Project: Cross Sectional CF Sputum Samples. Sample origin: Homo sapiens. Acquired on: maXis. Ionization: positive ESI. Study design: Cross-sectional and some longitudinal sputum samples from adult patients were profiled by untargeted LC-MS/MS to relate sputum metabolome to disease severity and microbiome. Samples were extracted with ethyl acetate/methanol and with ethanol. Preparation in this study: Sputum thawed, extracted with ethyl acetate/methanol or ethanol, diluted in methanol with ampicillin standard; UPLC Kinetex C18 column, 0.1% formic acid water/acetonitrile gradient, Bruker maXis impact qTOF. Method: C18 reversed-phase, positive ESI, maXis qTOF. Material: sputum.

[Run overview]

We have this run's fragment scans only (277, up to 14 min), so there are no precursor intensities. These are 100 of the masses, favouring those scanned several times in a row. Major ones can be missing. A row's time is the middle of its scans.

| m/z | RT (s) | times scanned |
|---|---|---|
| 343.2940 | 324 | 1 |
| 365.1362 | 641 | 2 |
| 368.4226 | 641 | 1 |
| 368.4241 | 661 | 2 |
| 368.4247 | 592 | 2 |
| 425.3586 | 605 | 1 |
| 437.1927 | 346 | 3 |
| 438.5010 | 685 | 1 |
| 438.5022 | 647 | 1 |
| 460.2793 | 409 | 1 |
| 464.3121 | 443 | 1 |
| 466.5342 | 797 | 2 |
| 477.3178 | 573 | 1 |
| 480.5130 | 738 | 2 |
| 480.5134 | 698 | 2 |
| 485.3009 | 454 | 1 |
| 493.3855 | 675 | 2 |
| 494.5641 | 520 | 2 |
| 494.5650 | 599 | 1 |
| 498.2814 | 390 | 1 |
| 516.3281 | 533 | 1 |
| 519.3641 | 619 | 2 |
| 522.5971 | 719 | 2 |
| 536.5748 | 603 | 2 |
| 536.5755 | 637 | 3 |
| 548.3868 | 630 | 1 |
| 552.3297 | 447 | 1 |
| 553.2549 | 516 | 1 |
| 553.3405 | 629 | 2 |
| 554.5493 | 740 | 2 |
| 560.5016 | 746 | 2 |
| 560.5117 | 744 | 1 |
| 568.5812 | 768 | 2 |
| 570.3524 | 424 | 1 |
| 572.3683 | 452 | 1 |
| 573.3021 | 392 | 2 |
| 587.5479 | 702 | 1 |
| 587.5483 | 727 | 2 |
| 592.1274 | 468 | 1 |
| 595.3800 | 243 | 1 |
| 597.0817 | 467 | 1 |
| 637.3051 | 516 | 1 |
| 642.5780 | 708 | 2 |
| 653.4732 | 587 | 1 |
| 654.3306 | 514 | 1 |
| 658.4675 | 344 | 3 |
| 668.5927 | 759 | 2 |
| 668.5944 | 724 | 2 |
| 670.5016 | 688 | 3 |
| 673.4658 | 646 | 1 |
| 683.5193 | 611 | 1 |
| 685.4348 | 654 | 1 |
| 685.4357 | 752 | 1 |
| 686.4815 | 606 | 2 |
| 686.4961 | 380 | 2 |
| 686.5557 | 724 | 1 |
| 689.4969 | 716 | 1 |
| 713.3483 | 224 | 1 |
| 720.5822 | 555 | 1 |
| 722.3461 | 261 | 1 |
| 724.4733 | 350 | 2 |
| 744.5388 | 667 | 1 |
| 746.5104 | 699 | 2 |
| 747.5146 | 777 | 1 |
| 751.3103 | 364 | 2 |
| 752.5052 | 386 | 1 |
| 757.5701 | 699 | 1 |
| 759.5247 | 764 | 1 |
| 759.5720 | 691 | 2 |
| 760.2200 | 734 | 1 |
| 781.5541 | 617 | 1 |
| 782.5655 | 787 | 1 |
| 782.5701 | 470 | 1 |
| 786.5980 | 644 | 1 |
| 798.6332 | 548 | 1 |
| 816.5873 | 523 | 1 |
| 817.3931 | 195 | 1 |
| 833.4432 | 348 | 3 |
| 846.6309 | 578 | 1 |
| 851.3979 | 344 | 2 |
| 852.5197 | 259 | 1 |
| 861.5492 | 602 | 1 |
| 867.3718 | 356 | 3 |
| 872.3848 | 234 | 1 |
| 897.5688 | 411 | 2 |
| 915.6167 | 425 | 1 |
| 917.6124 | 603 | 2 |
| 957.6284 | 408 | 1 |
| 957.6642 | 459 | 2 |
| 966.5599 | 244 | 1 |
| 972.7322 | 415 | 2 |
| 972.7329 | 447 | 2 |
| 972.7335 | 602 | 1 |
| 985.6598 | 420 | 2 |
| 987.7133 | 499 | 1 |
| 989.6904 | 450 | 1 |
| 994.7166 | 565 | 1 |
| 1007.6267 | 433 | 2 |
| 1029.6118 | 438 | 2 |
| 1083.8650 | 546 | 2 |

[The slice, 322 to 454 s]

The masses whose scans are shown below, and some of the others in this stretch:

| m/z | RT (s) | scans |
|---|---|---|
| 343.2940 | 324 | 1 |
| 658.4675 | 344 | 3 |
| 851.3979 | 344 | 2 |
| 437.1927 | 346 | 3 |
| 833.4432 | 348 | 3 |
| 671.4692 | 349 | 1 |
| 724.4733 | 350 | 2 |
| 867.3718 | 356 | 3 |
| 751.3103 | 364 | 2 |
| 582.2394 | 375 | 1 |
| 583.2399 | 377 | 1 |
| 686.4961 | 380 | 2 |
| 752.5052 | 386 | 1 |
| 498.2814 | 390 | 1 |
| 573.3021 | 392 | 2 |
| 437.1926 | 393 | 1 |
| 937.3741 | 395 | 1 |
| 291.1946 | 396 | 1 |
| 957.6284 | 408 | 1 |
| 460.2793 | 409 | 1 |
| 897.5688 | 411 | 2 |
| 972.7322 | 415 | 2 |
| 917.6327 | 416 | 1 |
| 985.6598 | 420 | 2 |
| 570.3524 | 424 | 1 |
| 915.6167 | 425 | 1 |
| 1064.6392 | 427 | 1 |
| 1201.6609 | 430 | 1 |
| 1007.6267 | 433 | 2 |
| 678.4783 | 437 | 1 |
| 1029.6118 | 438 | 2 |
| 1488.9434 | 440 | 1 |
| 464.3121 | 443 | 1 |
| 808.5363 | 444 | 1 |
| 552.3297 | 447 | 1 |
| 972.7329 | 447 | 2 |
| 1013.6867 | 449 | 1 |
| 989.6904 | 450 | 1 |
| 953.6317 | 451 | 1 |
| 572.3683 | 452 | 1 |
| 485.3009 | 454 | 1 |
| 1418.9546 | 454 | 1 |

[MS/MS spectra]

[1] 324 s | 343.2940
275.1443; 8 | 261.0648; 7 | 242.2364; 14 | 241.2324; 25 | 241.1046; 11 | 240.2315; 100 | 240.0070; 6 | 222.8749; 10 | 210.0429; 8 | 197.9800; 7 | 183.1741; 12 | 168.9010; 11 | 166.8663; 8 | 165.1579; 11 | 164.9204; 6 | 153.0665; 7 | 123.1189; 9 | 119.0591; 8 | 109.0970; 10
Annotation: Ion formula C19H39N2O3+; adduct and structure open. Estimated probability 0.97. Class: Carboxylic acids and derivatives. This scan alone may not settle the call.
Assigned peaks:
  183.1741 C12H23O+
  240.2315 C15H30NO+

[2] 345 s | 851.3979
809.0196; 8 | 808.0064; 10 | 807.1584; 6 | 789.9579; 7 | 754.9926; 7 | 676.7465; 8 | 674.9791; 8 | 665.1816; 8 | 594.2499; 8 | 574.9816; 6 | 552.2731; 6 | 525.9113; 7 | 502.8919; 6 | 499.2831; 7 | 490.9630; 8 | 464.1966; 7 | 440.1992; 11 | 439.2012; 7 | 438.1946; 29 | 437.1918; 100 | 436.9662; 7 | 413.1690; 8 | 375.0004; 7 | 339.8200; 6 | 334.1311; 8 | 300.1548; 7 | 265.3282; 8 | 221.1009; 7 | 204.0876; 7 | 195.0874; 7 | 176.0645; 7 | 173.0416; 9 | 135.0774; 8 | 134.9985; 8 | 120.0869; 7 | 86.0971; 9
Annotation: Tentative composition C48H60NaO12+. This scan alone may not settle the call. Estimated probability 0.72.
Assigned peaks:
  135.0774 C7H12NaO+
  173.0416 C5H10NaO5+
  195.0874 C7H15O6+
  221.1009 C9H17O6+
  439.2012 C31H28NaO+

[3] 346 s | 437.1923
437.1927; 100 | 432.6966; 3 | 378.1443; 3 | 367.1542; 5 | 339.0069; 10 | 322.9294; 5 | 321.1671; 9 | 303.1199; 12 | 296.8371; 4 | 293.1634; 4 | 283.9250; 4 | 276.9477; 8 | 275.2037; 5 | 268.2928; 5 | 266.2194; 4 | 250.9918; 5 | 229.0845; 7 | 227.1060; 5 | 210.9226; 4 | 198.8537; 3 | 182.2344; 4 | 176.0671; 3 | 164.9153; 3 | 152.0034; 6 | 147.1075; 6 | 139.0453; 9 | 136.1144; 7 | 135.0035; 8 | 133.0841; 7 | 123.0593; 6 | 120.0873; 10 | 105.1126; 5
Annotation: Tentative composition C24H30NaO6+. This scan alone may not settle the call.

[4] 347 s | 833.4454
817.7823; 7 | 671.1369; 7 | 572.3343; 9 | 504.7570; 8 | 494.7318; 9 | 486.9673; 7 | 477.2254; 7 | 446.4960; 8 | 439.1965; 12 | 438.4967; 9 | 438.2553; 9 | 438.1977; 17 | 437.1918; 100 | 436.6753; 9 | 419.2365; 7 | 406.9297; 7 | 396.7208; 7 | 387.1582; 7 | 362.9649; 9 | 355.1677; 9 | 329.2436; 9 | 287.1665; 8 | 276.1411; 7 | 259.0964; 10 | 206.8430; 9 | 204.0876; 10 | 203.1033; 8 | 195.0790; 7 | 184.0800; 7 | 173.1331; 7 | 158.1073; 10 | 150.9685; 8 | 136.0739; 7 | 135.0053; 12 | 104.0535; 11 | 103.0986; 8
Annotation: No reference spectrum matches. No confident formula. Low-mass fragments fit 173.1331 C13H17+, 103.0986 C3H11N4+.

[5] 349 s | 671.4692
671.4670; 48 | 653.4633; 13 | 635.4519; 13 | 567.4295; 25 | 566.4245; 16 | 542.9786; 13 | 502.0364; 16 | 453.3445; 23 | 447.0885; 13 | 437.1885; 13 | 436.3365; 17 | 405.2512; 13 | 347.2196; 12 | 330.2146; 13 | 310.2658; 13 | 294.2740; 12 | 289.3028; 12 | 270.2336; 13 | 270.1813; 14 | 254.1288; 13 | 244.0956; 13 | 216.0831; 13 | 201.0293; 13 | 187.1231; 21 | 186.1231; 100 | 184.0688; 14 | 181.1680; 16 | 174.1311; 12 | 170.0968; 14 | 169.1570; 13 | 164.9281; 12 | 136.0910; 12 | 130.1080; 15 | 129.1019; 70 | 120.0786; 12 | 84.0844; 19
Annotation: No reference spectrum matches. No confident formula. Neutral losses: 2 H2O to 635.4519. Low-mass fragments fit 170.0968 C12H12N+.

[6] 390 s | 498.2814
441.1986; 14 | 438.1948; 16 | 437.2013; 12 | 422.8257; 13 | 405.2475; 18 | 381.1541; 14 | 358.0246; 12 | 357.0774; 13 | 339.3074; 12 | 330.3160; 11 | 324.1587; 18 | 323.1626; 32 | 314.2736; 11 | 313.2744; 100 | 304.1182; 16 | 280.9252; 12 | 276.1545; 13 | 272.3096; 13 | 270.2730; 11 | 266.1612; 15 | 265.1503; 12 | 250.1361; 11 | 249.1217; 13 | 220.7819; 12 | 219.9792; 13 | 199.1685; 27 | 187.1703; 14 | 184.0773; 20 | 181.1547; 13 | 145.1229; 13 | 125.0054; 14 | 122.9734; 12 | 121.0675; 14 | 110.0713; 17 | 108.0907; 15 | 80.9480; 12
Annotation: Tentative composition C22H45NO9P+.

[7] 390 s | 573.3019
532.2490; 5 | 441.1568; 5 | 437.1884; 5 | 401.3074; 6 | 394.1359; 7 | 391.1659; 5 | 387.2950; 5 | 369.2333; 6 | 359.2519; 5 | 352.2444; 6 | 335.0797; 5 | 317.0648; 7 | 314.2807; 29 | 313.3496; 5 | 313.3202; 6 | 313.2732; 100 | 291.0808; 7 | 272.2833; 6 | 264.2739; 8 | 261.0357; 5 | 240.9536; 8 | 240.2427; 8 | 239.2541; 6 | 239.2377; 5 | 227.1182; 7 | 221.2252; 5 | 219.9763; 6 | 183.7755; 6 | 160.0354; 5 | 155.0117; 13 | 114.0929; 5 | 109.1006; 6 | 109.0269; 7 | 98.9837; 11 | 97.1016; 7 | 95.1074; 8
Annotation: Probably LPI 16:0, C25H49O12P, as [M+H]+. Estimated probability 0.72.
Assigned peaks:
  97.1016 C7H13+
  98.9837 H4O4P+
  109.1006 C8H13+
  221.2252 C16H29+
  239.2377 C16H31O+
  261.0357 C6H14O9P+
  313.2732 C19H37O3+
  317.0648 C9H18O10P+

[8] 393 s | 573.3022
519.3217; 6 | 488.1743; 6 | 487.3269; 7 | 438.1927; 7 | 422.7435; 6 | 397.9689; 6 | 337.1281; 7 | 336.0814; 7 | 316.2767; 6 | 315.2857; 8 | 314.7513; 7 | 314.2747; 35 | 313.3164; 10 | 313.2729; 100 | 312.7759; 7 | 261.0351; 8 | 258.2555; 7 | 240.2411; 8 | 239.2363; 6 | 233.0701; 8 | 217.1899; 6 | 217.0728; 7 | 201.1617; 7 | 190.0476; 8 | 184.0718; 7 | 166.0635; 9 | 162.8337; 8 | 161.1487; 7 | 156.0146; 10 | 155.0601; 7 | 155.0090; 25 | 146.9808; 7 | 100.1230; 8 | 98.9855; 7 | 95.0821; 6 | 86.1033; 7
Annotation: Probably LPI 16:0, C25H49O12P, as [M+H]+. Estimated probability 0.74.
Assigned peaks:
  239.2363 C16H31O+
  313.2729 C19H37O3+

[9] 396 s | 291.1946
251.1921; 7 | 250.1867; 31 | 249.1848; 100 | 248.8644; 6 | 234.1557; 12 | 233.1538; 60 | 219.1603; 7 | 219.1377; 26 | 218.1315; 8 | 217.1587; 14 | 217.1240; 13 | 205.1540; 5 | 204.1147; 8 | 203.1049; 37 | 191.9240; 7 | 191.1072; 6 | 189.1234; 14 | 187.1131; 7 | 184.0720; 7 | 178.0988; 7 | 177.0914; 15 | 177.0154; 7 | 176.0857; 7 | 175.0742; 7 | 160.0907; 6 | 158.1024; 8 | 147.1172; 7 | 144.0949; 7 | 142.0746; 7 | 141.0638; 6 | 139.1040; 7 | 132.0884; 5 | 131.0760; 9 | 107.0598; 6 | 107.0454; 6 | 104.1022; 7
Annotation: Ion formula C18H27O3+; adduct and structure open. This scan alone may not settle the call. Estimated probability 0.92.
Assigned peaks:
  147.1172 C11H15+
  175.0742 C11H11O2+
  177.0914 C11H13O2+
  191.1072 C12H15O2+
  217.1587 C15H21O+
  219.1377 C14H19O2+
  233.1538 C15H21O2+
  249.1848 C16H25O2+

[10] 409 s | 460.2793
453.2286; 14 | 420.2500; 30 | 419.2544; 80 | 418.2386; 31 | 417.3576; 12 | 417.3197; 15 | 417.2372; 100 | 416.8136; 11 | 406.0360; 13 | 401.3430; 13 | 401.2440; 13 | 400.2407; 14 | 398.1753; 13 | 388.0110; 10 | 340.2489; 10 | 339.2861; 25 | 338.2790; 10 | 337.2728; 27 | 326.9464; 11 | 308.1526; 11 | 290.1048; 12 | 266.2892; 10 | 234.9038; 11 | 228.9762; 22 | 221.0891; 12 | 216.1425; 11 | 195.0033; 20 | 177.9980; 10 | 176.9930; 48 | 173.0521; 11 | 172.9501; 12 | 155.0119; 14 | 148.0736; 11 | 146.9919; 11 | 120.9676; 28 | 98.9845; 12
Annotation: Probably LPE O-16:1, C21H44NO6P, as [M+Na]+. Estimated probability 0.71.
Assigned peaks:
  120.9676 C2H2O4P+
  176.9930 C3H7NaO5P+
  195.0033 C3H9NaO6P+
  337.2728 C19H38NaO3+
  339.2861 C19H40NaO3+
  417.2372 C19H39NaO6P+

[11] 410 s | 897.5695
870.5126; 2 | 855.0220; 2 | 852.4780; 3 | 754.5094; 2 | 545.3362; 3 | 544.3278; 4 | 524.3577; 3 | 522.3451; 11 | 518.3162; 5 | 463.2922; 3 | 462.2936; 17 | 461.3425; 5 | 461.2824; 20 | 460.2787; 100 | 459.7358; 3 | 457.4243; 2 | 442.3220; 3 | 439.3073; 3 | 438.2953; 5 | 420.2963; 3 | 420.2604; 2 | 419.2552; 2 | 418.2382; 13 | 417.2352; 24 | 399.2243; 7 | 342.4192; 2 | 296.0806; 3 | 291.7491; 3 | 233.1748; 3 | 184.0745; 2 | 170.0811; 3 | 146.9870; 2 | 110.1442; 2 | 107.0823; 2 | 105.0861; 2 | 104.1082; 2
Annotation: Comes out with scan 10, and the two masses fit one molecule, C21H44NO6P, as [M+Na]+ there and [2M+Na]+ here. A weak lead: LPE O-16:1, C21H44NO6P, [2M+Na]+. Another ion of the same compound would help confirm this. Estimated probability 0.59.

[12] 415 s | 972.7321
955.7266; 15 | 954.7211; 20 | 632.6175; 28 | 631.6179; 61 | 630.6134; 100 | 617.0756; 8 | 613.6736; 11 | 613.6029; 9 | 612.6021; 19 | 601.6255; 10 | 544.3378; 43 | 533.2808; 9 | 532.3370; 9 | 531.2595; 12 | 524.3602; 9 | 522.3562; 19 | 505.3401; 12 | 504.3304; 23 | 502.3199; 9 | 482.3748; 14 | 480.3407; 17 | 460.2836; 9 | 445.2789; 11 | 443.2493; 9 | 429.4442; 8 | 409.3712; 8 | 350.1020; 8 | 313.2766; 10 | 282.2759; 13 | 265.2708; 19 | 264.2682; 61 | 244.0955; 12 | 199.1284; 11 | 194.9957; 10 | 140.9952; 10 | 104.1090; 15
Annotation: Ion formula C54H102NO13+; adduct and structure open.

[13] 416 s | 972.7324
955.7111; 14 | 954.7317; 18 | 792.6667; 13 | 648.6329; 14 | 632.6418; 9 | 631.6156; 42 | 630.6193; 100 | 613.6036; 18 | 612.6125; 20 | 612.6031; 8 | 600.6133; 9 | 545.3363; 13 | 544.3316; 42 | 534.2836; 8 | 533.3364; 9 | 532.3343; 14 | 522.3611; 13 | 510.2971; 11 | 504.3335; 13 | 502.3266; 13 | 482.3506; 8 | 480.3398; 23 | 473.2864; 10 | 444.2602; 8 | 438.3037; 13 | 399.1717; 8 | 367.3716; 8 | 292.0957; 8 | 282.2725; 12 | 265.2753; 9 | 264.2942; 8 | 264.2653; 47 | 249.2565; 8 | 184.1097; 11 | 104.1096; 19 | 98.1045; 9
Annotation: Probably Hex2Cer 42:2;O2, C54H101NO13, as [M+H]+. Estimated probability 0.88.
Assigned peaks:
  249.2565 C18H33+
  292.0957 C18H14NO3+
  438.3037 C21H44NO8+
  444.2602 C22H38NO8+
  480.3398 C35H44O+•
  482.3506 C27H48NO6+
  502.3266 C30H46O6+•
  504.3335 C29H46NO6+
  544.3316 C24H50NO12+
  630.6193 C42H80NO2+
  648.6329 C42H82NO3+
  792.6667 C48H90NO7+
  955.7111 C54H99O13+

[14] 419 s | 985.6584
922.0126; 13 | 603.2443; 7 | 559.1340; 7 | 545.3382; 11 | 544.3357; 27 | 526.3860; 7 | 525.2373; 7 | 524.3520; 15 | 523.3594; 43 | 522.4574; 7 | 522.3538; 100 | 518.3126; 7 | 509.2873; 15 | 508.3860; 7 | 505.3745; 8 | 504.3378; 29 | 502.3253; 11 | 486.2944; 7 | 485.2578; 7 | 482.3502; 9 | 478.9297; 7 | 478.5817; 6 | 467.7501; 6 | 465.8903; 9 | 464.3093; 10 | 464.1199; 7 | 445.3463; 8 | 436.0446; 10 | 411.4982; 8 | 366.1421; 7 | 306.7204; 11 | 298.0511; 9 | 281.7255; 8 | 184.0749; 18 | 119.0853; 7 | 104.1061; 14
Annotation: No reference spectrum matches. No confident formula. Low-mass fragments fit 119.0853 C9H11+, 104.1061 C5H14NO+.

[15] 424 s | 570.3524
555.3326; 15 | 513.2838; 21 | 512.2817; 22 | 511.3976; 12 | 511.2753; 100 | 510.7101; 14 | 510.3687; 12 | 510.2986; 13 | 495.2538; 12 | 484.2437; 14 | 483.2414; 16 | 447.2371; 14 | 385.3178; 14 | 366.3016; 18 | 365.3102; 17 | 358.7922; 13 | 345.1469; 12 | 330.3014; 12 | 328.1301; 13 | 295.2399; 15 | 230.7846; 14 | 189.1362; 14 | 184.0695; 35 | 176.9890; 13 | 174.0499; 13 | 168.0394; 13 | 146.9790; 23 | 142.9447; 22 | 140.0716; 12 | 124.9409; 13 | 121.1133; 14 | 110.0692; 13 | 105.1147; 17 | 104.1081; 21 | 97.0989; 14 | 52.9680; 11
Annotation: Tentative composition C28H54NNaO7P+. This scan alone may not settle the call.

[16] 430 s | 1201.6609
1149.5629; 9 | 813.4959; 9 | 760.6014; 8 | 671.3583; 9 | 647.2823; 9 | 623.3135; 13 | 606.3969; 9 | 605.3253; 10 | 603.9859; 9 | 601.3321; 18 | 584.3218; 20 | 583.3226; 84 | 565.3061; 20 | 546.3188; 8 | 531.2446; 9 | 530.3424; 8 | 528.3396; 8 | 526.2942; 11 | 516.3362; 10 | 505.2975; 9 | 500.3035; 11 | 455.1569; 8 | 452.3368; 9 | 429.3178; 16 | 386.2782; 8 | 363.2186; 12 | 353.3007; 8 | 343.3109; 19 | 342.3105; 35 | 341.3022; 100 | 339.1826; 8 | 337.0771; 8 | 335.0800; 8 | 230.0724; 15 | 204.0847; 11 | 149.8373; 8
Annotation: Tentative composition C54H107O24P2+. Another ion of the same compound would help confirm this.

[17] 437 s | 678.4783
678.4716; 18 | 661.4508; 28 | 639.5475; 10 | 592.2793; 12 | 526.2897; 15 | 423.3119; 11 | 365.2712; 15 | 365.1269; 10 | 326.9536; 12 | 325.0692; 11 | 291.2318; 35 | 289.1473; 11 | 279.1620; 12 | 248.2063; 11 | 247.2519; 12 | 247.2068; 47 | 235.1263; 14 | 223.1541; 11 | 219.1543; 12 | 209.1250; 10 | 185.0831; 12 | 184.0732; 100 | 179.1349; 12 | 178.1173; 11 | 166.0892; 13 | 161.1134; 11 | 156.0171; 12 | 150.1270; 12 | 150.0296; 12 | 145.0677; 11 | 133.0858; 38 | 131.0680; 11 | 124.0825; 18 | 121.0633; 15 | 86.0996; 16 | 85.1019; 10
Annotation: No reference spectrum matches. No confident formula. Neutral losses: NH3 to 661.4508. Low-mass fragments fit 150.1270 C10H16N+, 85.1019 C6H13+.

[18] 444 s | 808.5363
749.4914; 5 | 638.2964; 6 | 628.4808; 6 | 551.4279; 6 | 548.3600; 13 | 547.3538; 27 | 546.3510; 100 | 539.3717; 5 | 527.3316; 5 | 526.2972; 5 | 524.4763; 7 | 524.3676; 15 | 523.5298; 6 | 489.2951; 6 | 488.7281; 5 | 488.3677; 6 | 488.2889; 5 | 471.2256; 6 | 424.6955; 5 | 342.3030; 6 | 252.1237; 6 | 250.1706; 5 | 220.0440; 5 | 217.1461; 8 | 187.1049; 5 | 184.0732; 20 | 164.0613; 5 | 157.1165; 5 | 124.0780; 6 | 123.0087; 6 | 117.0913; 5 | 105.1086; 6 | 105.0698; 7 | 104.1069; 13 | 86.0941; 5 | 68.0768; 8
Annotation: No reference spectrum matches. No confident formula. Low-mass fragments fit 105.0698 C8H9+, 104.1069 C5H14NO+.

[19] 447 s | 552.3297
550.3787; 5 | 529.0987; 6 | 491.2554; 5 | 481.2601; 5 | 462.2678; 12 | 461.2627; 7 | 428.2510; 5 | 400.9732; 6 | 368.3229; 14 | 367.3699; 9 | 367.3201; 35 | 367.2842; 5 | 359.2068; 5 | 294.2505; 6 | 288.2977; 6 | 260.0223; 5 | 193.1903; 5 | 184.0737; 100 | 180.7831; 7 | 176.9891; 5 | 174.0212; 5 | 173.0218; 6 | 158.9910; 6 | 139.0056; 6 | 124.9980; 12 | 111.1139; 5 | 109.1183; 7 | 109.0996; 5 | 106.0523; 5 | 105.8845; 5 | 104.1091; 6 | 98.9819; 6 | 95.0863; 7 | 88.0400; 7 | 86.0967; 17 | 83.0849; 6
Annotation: Tentative composition C26H51NO9P+. Estimated probability 0.81.
Assigned peaks:
  83.0849 C6H11+
  86.0967 C5H12N+
  88.0400 C3H6NO2+
  95.0863 C7H11+
  173.0218 C3H10O6P+
  184.0737 C5H15NO4P+
  367.2842 C22H39O4+
  367.3201 C23H43O3+

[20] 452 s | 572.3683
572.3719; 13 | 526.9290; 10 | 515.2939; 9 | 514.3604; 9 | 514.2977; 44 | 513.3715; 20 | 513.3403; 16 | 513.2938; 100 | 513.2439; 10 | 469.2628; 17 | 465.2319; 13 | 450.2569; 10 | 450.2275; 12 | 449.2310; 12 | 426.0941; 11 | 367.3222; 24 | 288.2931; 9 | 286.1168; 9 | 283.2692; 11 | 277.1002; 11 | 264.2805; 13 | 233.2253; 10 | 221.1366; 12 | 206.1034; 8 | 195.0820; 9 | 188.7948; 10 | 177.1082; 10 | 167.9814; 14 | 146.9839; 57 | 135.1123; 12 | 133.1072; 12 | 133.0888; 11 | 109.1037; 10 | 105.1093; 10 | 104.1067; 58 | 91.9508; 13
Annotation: Tentative composition C28H56NNaO7P+. Estimated probability 0.81. Class: Glycerophospholipids.
Assigned peaks:
  104.1067 C5H14NO+
  146.9839 C4H4O4P+
  286.1168 C11H22NNaO4P+
  367.3222 C23H43O3+
  450.2569 C19H42NNaO7P+
  513.2938 C25H47NaO7P+
  513.3715 C27H55NaO5P+
  514.3604 C26H54NNaO5P+
  572.3719 precursor

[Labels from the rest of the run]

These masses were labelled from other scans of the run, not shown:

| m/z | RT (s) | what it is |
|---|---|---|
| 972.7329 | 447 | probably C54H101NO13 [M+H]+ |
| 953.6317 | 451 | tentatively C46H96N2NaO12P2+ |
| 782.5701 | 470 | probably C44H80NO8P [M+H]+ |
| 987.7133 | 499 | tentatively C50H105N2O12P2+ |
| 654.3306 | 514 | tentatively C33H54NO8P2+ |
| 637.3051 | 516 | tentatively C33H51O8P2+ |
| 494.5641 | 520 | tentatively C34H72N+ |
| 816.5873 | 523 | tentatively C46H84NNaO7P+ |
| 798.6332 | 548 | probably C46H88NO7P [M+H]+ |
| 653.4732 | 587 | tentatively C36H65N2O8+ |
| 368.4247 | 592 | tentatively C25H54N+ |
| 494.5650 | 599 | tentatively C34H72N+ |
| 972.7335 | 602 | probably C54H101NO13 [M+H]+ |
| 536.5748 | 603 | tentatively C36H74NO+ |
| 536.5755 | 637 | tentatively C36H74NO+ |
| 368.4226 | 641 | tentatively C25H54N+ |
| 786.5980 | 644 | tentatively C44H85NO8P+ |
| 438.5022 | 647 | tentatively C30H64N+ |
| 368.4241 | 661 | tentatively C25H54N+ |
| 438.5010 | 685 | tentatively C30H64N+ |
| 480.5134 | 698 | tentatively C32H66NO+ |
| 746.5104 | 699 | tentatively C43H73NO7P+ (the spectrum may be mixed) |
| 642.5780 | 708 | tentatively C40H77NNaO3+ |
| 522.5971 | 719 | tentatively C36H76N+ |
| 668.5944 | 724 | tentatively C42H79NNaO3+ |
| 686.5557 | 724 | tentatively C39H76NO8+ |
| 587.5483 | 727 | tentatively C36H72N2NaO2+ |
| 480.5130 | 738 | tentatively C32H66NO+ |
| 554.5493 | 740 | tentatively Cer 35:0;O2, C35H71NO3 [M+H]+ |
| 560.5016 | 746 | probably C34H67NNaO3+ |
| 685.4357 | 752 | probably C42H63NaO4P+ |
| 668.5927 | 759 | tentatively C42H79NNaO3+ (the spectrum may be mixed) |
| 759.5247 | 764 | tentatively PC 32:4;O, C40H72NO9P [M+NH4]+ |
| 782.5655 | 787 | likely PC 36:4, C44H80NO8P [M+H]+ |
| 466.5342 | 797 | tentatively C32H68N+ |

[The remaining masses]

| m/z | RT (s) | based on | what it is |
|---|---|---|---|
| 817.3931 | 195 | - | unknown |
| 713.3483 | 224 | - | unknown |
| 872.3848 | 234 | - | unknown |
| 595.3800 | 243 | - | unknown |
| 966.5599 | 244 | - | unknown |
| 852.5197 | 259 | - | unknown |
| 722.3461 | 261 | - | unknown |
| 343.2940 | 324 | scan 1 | probably C19H39N2O3+ |
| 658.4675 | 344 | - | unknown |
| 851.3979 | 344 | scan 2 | tentatively C48H60NaO12+ |
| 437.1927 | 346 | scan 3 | tentatively C24H30NaO6+ |
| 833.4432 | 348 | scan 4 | unknown |
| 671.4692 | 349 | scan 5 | unknown |
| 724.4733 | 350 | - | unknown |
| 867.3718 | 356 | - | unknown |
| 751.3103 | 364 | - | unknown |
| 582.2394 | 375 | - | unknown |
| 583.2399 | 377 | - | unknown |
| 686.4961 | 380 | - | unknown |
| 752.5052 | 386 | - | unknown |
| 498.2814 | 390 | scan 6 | tentatively C22H45NO9P+ |
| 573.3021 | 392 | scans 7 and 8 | likely LPI 16:0, C25H49O12P [M+H]+ |
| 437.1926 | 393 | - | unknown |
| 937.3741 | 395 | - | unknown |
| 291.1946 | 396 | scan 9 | probably C18H27O3+ |
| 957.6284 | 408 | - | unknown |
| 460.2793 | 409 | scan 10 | likely LPE O-16:1, C21H44NO6P [M+Na]+ |
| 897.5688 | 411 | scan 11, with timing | probably [2M+Na]+ of the molecule that gives 460.2793 (likely LPE O-16:1) |
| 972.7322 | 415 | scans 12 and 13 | likely Hex2Cer 42:2;O2, C54H101NO13 [M+H]+ |
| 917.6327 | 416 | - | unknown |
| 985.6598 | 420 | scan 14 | unknown |
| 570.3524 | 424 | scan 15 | tentatively C28H54NNaO7P+ |
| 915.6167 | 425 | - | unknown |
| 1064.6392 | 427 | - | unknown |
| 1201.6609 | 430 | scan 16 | tentatively C54H107O24P2+ |
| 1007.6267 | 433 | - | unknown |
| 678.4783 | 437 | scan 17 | unknown |
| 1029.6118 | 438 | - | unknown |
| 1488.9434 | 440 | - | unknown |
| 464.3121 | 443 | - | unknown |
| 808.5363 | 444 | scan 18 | unknown |
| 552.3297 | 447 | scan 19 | tentatively C26H51NO9P+ |
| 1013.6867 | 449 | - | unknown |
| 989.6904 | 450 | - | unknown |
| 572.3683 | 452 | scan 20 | tentatively C28H56NNaO7P+ |
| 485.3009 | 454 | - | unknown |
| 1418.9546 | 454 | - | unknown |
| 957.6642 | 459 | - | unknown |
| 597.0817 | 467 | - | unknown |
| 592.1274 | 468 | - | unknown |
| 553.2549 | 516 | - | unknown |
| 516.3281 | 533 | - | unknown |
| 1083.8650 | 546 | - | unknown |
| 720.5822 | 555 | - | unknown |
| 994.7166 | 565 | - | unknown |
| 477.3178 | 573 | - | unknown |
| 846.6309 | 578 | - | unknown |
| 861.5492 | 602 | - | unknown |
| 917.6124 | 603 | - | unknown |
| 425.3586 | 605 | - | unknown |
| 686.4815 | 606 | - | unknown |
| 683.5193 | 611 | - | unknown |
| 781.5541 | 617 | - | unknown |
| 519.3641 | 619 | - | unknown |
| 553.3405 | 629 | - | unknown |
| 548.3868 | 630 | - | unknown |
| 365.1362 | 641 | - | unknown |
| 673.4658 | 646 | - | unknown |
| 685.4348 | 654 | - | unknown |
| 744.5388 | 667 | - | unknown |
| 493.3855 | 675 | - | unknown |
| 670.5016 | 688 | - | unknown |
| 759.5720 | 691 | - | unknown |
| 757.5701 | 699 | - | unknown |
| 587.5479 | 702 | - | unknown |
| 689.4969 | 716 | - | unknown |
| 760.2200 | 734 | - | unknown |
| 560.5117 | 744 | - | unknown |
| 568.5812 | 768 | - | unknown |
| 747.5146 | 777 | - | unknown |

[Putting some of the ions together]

- At 409 s, 2 masses probably come from one molecule, likely LPE O-16:1 (C21H44NO6P): 460.2793 [M+Na]+ and 897.5688 [2M+Na]+.